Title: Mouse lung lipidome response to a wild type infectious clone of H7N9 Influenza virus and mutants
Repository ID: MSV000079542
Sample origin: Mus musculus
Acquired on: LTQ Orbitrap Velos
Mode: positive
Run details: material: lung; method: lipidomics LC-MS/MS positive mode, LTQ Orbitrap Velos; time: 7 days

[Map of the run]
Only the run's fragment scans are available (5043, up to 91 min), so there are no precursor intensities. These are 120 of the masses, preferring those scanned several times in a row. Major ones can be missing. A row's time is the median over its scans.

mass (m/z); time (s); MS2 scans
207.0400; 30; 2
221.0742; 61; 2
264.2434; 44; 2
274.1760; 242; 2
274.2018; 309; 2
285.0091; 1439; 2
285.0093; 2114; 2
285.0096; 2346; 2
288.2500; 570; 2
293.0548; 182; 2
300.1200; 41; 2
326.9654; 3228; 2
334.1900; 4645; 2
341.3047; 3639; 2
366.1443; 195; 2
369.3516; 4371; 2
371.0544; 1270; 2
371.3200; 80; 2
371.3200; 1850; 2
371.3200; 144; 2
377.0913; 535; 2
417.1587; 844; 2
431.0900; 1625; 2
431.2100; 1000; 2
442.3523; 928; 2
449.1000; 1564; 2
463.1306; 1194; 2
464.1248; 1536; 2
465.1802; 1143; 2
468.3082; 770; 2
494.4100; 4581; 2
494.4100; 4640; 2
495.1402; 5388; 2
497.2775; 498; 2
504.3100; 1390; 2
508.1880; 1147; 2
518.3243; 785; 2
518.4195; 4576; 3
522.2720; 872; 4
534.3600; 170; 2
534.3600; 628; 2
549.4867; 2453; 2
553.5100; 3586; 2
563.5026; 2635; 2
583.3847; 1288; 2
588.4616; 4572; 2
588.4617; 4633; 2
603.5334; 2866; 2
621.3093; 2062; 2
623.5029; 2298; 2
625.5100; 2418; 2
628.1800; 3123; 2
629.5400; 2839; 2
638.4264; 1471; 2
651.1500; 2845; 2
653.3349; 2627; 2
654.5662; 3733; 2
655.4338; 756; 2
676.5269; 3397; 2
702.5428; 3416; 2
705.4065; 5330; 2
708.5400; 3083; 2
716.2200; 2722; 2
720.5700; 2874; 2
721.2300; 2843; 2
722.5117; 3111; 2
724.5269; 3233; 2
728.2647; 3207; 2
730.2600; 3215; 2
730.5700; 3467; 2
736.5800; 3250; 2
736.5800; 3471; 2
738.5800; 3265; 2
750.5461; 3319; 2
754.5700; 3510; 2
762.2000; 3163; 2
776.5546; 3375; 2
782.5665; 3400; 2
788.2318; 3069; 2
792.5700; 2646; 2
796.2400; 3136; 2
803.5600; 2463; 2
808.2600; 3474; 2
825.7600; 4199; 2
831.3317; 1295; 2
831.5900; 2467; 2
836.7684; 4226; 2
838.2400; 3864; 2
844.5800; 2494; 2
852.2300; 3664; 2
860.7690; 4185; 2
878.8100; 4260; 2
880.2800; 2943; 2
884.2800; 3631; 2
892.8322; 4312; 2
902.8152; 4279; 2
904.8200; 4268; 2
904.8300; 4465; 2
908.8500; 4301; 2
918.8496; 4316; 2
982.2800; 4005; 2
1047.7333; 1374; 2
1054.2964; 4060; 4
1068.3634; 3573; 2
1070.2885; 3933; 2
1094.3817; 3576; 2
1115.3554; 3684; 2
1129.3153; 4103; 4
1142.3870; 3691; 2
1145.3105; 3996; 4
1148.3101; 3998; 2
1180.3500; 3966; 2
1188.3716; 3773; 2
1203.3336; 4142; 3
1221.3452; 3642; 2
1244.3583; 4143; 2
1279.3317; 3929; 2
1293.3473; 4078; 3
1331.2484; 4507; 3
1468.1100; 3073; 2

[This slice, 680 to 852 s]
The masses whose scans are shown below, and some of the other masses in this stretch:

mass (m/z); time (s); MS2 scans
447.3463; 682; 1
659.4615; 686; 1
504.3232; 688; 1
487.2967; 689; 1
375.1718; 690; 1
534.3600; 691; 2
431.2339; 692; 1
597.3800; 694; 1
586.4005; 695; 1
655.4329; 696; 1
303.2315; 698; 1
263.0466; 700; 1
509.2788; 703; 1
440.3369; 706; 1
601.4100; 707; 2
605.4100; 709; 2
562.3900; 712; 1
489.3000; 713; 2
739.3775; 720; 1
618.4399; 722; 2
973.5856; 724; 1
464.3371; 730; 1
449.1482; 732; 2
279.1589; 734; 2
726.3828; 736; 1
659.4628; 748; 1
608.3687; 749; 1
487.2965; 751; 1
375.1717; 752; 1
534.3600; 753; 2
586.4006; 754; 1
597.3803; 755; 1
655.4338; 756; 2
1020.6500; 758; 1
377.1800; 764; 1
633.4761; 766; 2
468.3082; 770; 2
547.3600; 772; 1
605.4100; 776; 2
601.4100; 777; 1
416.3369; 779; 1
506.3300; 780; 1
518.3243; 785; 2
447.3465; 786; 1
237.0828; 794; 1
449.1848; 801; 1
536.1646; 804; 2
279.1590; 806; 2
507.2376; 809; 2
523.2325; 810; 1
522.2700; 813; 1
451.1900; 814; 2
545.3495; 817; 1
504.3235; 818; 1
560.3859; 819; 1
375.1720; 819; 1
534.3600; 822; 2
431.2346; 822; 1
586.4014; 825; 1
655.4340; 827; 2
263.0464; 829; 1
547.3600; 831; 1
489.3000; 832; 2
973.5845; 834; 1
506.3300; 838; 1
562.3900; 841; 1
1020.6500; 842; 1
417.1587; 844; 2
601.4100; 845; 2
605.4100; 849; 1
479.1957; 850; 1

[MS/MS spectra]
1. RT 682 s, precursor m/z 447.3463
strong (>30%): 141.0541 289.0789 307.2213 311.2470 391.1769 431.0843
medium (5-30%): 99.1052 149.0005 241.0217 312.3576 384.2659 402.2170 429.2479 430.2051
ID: Ion formula probably C28H47O4+. Some main peaks are unassigned, so the spectrum may be mixed.

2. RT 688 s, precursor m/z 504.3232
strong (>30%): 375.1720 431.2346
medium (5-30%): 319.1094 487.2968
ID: Ion formula probably C29H47NO4P+. (p = 0.59).
Chance of each structure for C29H43O4P [M+NH4]+:
  CC(C)(C)c1cc2c(c(C(C)(C)C)c1)OP(=O)(O)Oc1c(cc(C(C)(C)C)cc1C(C)(C)C)C2, p=39%
  not listed, p=61%
Peak formulas, by exact mass:
  319.1094 C17H20O4P+ loss of C12H27N
  375.1720 C21H28O4P+ loss of C8H19N
  431.2346 C25H36O4P+ loss of C4H11N
  487.2968 C29H44O4P+ loss of NH3

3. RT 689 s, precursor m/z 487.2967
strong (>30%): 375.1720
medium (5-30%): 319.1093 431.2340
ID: Ion C29H44O4P+, likely [M+H]+ of C29H43O4P; structure open. (p = 0.94). Class: Organic phosphoric acids and derivatives.
Chance of each structure for C29H43O4P [M+H]+:
  CC(C)(C)c1cc2c(c(C(C)(C)C)c1)OP(=O)(O)Oc1c(cc(C(C)(C)C)cc1C(C)(C)C)C2, p=45%
  CC(C)(C)c1ccc2c(C(C)(C)C)c1Cc1c(C(C)(C)C)ccc(c1C(C)(C)C)OP(=O)(O)O2, p=4%
  COP1(=O)Oc2c(cc(C(C)(C)C)cc2C(C)(C)C)-c2cc(C(C)(C)C)cc(C(C)(C)C)c2O1, p=4%
  CC(C)(C)c1cc2c(c(C(C)(C)C)c1)Cc1c(cc(C(C)(C)C)cc1C(C)(C)C)OP(=O)(O)O2, p=4%
  not listed, p=43%
Peak formulas, by exact mass:
  319.1093 C17H20O4P+ loss of C12H24
  375.1720 C21H28O4P+ loss of C8H16
  431.2340 C25H36O4P+ loss of C4H8

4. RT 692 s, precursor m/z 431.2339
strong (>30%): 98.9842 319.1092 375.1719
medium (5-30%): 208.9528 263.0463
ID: Losses from the precursor: C4H8 to 375.1719. Candidate ion formulas, none certain: C25H36O4P+, score 0.35. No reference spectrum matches.

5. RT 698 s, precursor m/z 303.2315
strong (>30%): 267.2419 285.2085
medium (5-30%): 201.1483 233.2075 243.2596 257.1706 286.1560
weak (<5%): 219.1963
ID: Ion formula probably C20H31O2+. This scan alone may not settle the call. Some main peaks are unassigned, so the spectrum may be mixed.

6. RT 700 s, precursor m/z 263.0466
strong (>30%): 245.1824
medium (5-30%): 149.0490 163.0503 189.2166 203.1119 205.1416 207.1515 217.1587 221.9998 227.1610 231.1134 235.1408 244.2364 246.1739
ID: Ion formula probably C13H12O4P+. This scan alone may not settle the call. Some main peaks are unassigned, so the spectrum may be mixed.

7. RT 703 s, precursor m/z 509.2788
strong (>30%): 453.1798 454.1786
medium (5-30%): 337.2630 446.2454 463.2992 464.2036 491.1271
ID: Ion formula C29H43NaO4P+; adduct and structure open. This ion alone may not settle the call.

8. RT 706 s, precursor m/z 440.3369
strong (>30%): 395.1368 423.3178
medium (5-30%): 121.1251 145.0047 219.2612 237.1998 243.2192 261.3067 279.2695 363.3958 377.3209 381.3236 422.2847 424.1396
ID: Ion formula probably C25H46NO5+.

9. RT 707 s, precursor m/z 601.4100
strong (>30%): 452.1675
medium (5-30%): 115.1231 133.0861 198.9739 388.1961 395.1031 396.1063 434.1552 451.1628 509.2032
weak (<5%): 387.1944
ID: Small ions: 133.0861 C6H13O3+, 115.1231 C6H15N2+. No formula scored well. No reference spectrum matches.

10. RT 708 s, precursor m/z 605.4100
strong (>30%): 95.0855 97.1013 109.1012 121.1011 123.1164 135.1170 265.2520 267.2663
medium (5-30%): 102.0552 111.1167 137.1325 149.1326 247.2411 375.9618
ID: Small ions: 149.1326 C11H17+, 137.1325 C10H17+, 135.1170 C10H15+, 123.1164 C9H15+, 121.1011 C9H13+, 111.1167 C8H15+, 109.1012 C8H13+, 102.0552 C4H8NO2+, 97.1013 C7H13+, 95.0855 C7H11+. No formula scored well. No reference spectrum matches.

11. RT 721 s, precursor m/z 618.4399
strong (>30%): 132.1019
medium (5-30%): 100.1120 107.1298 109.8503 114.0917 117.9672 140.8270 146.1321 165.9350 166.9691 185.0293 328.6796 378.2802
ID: Small ions: 132.1019 C6H14NO2+, 114.0917 C6H12NO+, 100.1120 C6H14N+. No formula scored well. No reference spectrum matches.

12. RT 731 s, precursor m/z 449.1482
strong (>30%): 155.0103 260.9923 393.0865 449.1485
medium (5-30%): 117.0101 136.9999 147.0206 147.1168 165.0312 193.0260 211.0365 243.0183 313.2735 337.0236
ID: Losses from the precursor: C4H8 to 393.0865. Small ions: 147.1168 C11H15+. Candidate ion formulas, none certain: C19H31O8P2+, score 0.23. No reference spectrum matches.

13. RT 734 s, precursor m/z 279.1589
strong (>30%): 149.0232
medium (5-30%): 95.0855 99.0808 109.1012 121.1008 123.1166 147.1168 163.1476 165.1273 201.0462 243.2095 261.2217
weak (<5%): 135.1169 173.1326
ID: Ion C16H23O4+, likely [M+H]+ of C16H22O4; structure open. (p = 0.94). Class: Benzene and substituted derivatives.
Peak formulas, by exact mass:
  95.0855 C7H11+ loss of C9H12O4
  99.0808 C6H11O+ loss of C10H12O3
  109.1012 C8H13+ loss of C8H10O4
  121.1008 C9H13+ loss of C7H10O4
  123.1166 C9H15+ loss of C7H8O4
  135.1169 C10H15+ loss of C6H8O4
  147.1168 C11H15+ loss of C5H8O4
  149.0232 C8H5O3+ loss of C8H18O
  163.1476 C12H19+ loss of C4H4O4
  165.1273 C11H17O+ loss of C5H6O3
  173.1326 C13H17+ loss of C3H6O4

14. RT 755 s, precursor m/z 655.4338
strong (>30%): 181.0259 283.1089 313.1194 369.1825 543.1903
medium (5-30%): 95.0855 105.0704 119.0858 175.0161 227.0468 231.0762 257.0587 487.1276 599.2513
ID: Small ions: 119.0858 C9H11+, 105.0704 C8H9+, 95.0855 C7H11+. No formula scored well. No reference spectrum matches.

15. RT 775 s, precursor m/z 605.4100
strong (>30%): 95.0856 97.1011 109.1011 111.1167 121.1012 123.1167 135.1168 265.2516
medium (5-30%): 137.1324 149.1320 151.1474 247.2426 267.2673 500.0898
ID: Small ions: 151.1474 C11H19+, 149.1320 C11H17+, 137.1324 C10H17+, 135.1168 C10H15+, 123.1167 C9H15+, 121.1012 C9H13+, 111.1167 C8H15+, 109.1011 C8H13+, 97.1011 C7H13+, 95.0856 C7H11+. No formula scored well. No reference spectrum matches.

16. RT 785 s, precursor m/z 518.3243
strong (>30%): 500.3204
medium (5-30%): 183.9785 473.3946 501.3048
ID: Ion formula C26H49NO7P+; adduct and structure open. This scan alone may not settle the call.

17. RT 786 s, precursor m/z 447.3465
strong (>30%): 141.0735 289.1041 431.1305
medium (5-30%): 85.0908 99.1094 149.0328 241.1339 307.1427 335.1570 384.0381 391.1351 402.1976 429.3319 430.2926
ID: Ion formula probably C28H47O4+. Some main peaks are unassigned, so the spectrum may be mixed.

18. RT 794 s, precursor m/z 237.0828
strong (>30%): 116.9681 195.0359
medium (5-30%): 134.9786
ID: Likely inorganic or metal-containing ion. (p = 0.93)

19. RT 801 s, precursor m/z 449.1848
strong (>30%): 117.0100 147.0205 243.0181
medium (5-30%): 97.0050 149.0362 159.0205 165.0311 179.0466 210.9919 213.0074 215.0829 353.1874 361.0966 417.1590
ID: Ion formula probably C20H35O7P2+. (p = 0.58).
Peak formulas, by exact mass:
  97.0050 CH6O3P+
  147.0205 C5H8O3P+
  149.0362 C5H10O3P+
  159.0205 C6H8O3P+
  165.0311 C5H10O4P+
  179.0466 C6H12O4P+
  210.9919 C5H9O5P2+
  213.0074 C5H11O5P2+
  215.0829 C10H16O3P+
  243.0181 C6H13O6P2+
  353.1874 C19H30O4P+ loss of CH5O3P
  361.0966 C15H23O6P2+ loss of C5H12O
  417.1590 C19H31O6P2+ loss of CH4O

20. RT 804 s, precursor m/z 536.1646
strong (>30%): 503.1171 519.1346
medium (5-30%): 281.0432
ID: Likely siloxane background ion. This scan alone may not settle the call. (p = 0.93)

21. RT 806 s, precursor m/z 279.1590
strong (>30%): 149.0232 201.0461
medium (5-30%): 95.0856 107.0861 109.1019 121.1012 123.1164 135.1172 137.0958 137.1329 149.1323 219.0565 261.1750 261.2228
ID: Ion C16H23O4+, likely [M+H]+ of C16H22O4; structure open. (p = 0.99). Class: Benzene and substituted derivatives.
Peak formulas, by exact mass:
  95.0856 C7H11+ loss of C9H12O4
  107.0861 C8H11+ loss of C8H12O4
  109.1019 C8H13+ loss of C8H10O4
  121.1012 C9H13+ loss of C7H10O4
  123.1164 C9H15+ loss of C7H8O4
  135.1172 C10H15+ loss of C6H8O4
  137.0958 C9H13O+ loss of C7H10O3
  137.1329 C10H17+ loss of C6H6O4
  149.0232 C8H5O3+ loss of C8H18O
  149.1323 C11H17+ loss of C5H6O4

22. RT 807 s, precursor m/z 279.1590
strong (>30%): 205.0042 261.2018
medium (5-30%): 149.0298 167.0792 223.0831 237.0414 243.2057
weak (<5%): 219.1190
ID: Ion formula C16H23O4+; adduct and structure open. This scan alone may not settle the call. Some main peaks are unassigned, so the spectrum may be mixed.

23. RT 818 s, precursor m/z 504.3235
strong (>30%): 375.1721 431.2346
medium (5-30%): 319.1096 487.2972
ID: Ion formula probably C29H47NO4P+. (p = 0.59).
Chance of each structure for C29H43O4P [M+NH4]+:
  CC(C)(C)c1cc2c(c(C(C)(C)C)c1)OP(=O)(O)Oc1c(cc(C(C)(C)C)cc1C(C)(C)C)C2, p=29%
  not listed, p=71%
Peak formulas, by exact mass:
  319.1096 C17H20O4P+ loss of C12H27N
  375.1721 C21H28O4P+ loss of C8H19N
  431.2346 C25H36O4P+ loss of C4H11N
  487.2972 C29H44O4P+ loss of NH3

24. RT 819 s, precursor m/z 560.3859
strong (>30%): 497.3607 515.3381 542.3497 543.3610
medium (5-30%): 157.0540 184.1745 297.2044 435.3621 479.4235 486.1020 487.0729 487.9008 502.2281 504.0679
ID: Losses from the precursor: NH3 to 543.3610. Candidate ion formulas, none certain: C35H50N3O3+, score 0.14. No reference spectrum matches.

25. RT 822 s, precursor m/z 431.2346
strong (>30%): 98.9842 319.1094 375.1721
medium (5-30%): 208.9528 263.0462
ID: Losses from the precursor: C4H8 to 375.1721. Candidate ion formulas, none certain: C25H36O4P+, score 0.17. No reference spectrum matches.

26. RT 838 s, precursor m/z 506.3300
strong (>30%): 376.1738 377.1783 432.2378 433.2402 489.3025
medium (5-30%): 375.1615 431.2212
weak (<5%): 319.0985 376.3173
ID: Losses from the precursor: NH3 to 489.3025. No formula scored well. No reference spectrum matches.

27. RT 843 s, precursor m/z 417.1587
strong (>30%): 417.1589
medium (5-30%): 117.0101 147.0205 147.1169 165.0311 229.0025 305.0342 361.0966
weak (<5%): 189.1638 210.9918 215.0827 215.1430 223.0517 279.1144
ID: Tentatively CC(C)(C)c1ccc(OP2OCC3(COP(O)OC3)CO2)c(C(C)(C)C)c1 or a related isomer (C19H30O6P2, [M+H]+). (p = 0.51).
Chance of each structure for C19H30O6P2 [M+H]+:
  CC(C)(C)c1ccc(OP2OCC3(COP(O)OC3)CO2)c(C(C)(C)C)c1, p=35%
  not listed, p=65%
Peak formulas, by exact mass:
  147.0205 C5H8O3P+
  147.1169 C11H15+
  189.1638 C14H21+
  210.9918 C5H9O5P2+
  215.0827 C10H16O3P+
  215.1430 C15H19O+
  223.0517 C11H12O3P+ loss of C8H19O3P
  229.0025 C5H11O6P2+ loss of C14H20
  279.1144 C15H20O3P+ loss of C4H11O3P
  305.0342 C11H15O6P2+ loss of C8H16
  361.0966 C15H23O6P2+ loss of C4H8
  417.1589 C19H31O6P2+ (precursor)

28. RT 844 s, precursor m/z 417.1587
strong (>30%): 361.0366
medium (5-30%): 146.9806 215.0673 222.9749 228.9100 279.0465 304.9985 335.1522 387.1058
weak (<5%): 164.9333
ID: Ion formula probably C19H31O6P2+. This scan alone may not settle the call. Some main peaks are unassigned, so the spectrum may be mixed.

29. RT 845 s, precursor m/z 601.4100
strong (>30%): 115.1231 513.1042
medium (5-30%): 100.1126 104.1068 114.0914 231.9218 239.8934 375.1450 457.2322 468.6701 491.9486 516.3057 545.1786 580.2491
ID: Small ions: 115.1231 C6H15N2+, 114.0914 C6H12NO+, 104.1068 C5H14NO+, 100.1126 C6H14N+. No formula scored well. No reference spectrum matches.

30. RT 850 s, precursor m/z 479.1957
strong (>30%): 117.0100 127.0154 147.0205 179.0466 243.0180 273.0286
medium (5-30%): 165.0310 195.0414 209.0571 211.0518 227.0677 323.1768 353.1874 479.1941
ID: Ion C21H37O8P2+, likely [M+H]+ of C21H36O8P2; structure open. (p = 0.81).
Chance of each structure for C21H36O8P2 [M+H]+:
  COP(=O)(OC)OCC1(CO)COP(Oc2ccc(C(C)(C)C)cc2C(C)(C)C)OC1 (in silico), p=13%
  not listed, p=87%
Peak formulas, by exact mass:
  127.0154 C2H8O4P+
  147.0205 C5H8O3P+
  165.0310 C5H10O4P+
  179.0466 C6H12O4P+
  195.0414 C6H12O5P+
  209.0571 C7H14O5P+
  211.0518 C10H12O3P+
  243.0180 C6H13O6P2+
  273.0286 C7H15O7P2+
  323.1768 C18H28O3P+ loss of C3H9O5P
  353.1874 C19H30O4P+ loss of C2H7O4P
  479.1941 C21H37O8P2+ (precursor)

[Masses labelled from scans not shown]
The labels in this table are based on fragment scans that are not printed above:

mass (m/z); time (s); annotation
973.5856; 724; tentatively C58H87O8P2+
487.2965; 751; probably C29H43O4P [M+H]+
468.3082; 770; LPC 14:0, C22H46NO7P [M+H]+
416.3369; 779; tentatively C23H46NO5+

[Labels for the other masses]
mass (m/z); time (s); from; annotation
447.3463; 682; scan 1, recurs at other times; tentatively C28H47O4+ (the spectrum may be mixed) (perhaps background, or a peak's tail)
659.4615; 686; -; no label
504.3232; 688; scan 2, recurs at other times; tentatively C29H47NO4P+ (perhaps background, or a peak's tail)
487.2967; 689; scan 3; probably C29H43O4P [M+H]+
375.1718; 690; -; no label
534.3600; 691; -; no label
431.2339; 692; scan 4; no label
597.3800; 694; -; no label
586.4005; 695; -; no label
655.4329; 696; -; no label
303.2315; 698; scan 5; tentatively C20H31O2+ (the spectrum may be mixed)
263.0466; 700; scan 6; tentatively C13H12O4P+ (the spectrum may be mixed)
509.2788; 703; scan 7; probably C29H43NaO4P+
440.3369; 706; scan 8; tentatively C25H46NO5+
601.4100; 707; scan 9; no label
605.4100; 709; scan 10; no label
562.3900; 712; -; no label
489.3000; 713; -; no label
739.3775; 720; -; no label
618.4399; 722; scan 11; no label
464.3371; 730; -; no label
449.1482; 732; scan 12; no label
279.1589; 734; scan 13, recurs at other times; probably C16H22O4 [M+H]+ (perhaps background, or a peak's tail)
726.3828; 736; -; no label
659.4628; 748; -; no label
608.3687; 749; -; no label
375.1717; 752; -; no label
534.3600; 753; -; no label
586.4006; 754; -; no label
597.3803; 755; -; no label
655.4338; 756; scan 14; no label
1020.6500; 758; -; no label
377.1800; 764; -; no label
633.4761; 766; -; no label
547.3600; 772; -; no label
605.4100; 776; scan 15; no label
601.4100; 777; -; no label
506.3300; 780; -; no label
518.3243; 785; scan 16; probably C26H49NO7P+
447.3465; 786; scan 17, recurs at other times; tentatively C28H47O4+ (the spectrum may be mixed) (perhaps background, or a peak's tail)
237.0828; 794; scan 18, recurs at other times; probably an inorganic or metal-containing ion (perhaps background, or a peak's tail)
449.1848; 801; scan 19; tentatively C20H35O7P2+
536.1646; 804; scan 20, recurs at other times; probably a siloxane background ion (perhaps background, or a peak's tail)
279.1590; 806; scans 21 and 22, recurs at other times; probably C16H22O4 [M+H]+ (perhaps background, or a peak's tail)
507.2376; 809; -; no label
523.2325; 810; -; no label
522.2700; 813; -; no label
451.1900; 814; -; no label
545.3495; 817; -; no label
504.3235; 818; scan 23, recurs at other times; tentatively C29H47NO4P+ (perhaps background, or a peak's tail)
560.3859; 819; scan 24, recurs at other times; no label (perhaps background, or a peak's tail)
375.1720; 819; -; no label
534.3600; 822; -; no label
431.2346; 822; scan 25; no label
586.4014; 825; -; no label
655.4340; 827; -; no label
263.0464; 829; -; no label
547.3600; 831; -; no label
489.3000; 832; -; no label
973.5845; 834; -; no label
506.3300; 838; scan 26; no label
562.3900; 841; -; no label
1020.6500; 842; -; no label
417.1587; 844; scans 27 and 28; tentatively CC(C)(C)c1ccc(OP2OCC3(COP(O)OC3)CO2)c(C(C)(C)C)c1 or an isomer, C19H30O6P2 [M+H]+, usually a lab contaminant
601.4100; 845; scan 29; no label
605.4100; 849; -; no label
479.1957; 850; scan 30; probably C21H36O8P2 [M+H]+